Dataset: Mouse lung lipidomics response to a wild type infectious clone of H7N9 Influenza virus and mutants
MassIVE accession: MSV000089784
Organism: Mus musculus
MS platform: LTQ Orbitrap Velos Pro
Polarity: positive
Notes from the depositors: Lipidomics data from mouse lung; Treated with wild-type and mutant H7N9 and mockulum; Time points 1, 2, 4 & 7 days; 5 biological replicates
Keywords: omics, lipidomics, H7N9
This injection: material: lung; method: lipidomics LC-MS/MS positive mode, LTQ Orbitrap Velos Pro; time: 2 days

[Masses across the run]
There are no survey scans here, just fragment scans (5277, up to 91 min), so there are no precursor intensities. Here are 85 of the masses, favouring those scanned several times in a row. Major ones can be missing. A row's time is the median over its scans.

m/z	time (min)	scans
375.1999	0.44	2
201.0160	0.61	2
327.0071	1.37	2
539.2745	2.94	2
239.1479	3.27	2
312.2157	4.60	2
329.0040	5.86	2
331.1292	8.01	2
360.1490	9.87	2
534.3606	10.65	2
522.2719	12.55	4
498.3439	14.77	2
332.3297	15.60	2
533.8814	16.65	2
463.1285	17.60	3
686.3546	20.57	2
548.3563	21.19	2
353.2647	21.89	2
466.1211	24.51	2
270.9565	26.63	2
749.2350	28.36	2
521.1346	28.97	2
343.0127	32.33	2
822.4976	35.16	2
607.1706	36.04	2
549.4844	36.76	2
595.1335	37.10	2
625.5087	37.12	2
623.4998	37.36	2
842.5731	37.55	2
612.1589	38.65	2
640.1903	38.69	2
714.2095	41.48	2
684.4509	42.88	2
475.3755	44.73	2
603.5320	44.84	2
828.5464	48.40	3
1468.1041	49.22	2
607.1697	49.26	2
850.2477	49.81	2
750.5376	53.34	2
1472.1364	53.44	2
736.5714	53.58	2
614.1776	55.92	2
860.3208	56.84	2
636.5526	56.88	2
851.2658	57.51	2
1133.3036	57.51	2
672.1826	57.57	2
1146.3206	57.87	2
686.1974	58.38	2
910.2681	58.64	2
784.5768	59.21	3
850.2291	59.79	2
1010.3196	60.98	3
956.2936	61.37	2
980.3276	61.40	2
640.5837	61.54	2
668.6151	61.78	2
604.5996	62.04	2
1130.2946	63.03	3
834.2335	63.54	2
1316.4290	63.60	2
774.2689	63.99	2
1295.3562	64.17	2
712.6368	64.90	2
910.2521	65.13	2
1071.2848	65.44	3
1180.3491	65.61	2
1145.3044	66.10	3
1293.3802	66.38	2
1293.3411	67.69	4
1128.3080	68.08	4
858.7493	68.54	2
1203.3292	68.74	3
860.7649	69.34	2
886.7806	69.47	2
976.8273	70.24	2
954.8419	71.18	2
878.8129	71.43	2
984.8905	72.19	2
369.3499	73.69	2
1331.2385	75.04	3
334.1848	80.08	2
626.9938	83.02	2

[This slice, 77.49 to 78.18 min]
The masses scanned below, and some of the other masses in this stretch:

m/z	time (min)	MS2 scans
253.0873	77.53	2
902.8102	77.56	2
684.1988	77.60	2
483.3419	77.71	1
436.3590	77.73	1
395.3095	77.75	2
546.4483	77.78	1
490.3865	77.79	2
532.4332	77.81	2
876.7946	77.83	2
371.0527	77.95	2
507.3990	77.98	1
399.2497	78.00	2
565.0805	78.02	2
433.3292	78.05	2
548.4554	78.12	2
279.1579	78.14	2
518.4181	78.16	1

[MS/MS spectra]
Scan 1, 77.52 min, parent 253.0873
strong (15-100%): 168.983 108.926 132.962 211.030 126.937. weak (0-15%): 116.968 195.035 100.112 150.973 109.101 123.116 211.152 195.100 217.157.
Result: Fragments with one fitting formula: 109.101 C8H13+.

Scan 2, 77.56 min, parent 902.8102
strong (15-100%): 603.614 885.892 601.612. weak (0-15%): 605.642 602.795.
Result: Tentative composition C57H108NO6+.

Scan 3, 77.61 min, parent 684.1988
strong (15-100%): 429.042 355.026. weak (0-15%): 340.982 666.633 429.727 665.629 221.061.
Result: Likely siloxane background ion. This scan alone may not settle the call. Confidence 0.93.

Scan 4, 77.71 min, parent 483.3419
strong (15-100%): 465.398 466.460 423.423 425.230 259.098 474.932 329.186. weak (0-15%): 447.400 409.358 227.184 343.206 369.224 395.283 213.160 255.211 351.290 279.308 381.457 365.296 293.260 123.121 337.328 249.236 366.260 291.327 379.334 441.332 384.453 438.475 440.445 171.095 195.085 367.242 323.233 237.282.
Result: Tentative composition C29H48NaO4+. Another ion of the same compound would help confirm this.

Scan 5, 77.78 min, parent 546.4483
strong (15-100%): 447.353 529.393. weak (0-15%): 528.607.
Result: Tentative composition C34H60NO4+. This scan alone may not settle the call.

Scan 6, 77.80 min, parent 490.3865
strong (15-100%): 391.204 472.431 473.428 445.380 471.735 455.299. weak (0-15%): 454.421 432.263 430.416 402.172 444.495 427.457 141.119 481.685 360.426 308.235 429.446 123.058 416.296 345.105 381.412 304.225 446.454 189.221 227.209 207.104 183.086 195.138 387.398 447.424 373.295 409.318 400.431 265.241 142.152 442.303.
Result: Tentative composition C30H52NO4+. Some main peaks are unassigned, so the spectrum may be mixed.

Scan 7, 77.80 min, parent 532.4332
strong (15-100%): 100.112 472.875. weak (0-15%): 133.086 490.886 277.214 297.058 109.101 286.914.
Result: Fragments with one fitting formula: 133.086 C6H13O3+, 100.112 C6H14N+. Formula candidates: C33H58NO4+, score 0.43.

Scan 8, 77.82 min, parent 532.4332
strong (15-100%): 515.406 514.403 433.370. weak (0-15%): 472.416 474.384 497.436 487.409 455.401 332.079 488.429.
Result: Tentative composition C33H58NO4+. Confidence 0.68.
Peaks: 433.370 C31H47N+•; 514.403 C33H54O4+•; 515.406 C33H55O4+

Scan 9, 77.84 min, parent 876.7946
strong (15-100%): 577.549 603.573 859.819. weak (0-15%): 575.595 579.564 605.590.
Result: Tentative composition C55H106NO6+. This scan alone may not settle the call. Some main peaks are unassigned, so the spectrum may be mixed.

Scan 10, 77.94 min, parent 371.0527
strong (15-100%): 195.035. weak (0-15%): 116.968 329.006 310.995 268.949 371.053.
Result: Likely metal adduct ion. Confidence 0.78.

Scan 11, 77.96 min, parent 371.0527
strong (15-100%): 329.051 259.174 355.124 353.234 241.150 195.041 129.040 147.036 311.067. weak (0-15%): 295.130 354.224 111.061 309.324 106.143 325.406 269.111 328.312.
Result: Likely metal adduct ion. This scan alone may not settle the call. Confidence 0.76.

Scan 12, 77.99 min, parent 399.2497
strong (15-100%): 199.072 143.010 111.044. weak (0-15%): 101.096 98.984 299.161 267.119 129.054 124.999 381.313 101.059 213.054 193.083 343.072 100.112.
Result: Likely Tri(butoxyethyl)phosphate, CCCCOCCOP(=O)(OCCOCCCC)OCCOCCCC or a close isomer (C18H39O7P, [M+H]+). Confidence 0.87.
Peaks: 98.984 H4O4P+; 101.059 C5H9O2+; 101.096 C6H13O+; 111.044 C6H7O2+; 124.999 C2H6O4P+; 129.054 C6H9O3+; 143.010 C2H8O5P+; 199.072 C6H16O5P+; 299.161 C12H28O6P+
Structure candidates for C18H39O7P [M+H]+, most likely first: Tri(butoxyethyl)phosphate, CCCCOCCOP(=O)(OCCOCCCC)OCCOCCCC: 44%; not listed: 56%

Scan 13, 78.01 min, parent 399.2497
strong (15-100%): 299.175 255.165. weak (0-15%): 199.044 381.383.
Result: Likely Tri(butoxyethyl)phosphate, CCCCOCCOP(=O)(OCCOCCCC)OCCOCCCC (C18H39O7P, [M+H]+). This scan alone may not settle the call. Confidence 0.74.
Peaks: 299.175 C16H28O3P+
Structure candidates for C18H39O7P [M+H]+, most likely first: Tri(butoxyethyl)phosphate, CCCCOCCOP(=O)(OCCOCCCC)OCCOCCCC: 74%; not listed: 26%

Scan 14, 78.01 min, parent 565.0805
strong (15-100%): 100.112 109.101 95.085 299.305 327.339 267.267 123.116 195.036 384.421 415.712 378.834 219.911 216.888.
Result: Fragments with one fitting formula: 123.116 C9H15+, 109.101 C8H13+, 100.112 C6H14N+, 95.085 C7H11+.

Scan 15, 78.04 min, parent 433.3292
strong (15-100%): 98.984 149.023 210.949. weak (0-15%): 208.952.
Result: Tentative composition C27H45O4+. Some main peaks are unassigned, so the spectrum may be mixed.

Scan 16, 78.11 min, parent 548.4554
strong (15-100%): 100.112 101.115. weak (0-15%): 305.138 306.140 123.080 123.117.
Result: Fragments with one fitting formula: 123.080 C8H11O+, 100.112 C6H14N+. Formula candidates: C36H58N3O+, score 0.13.

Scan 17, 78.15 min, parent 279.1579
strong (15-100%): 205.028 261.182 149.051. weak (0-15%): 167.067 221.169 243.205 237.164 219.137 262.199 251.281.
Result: Ion formula C16H23O4+; adduct and structure open. This scan alone may not settle the call. Some main peaks are unassigned, so the spectrum may be mixed.

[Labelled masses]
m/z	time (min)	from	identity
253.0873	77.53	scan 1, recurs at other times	no label (perhaps background, or a peak's tail)
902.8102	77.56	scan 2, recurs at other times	tentatively C57H108NO6+ (perhaps background, or a peak's tail)
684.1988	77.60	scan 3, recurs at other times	probably a siloxane background ion (perhaps background, or a peak's tail)
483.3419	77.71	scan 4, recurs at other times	tentatively C29H48NaO4+ (perhaps background, or a peak's tail)
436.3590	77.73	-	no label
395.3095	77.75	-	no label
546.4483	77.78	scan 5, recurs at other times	tentatively C34H60NO4+ (perhaps background, or a peak's tail)
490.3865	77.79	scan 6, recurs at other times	tentatively C30H52NO4+ (the spectrum may be mixed) (perhaps background, or a peak's tail)
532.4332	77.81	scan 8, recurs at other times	tentatively C33H58NO4+ (perhaps background, or a peak's tail)
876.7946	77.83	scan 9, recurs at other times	tentatively C55H106NO6+ (the spectrum may be mixed) (perhaps background, or a peak's tail)
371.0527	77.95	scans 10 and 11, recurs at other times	probably a metal adduct ion (perhaps background, or a peak's tail)
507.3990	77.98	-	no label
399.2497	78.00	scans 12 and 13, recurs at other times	likely Tri(butoxyethyl)phosphate or an isomer, C18H39O7P [M+H]+, usually a lab contaminant (perhaps background, or a peak's tail)
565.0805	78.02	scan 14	no label
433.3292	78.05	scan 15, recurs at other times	tentatively C27H45O4+ (the spectrum may be mixed) (perhaps background, or a peak's tail)
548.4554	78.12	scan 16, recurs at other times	no label (perhaps background, or a peak's tail)
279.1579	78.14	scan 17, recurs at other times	probably C16H23O4+ (the spectrum may be mixed) (perhaps background, or a peak's tail)
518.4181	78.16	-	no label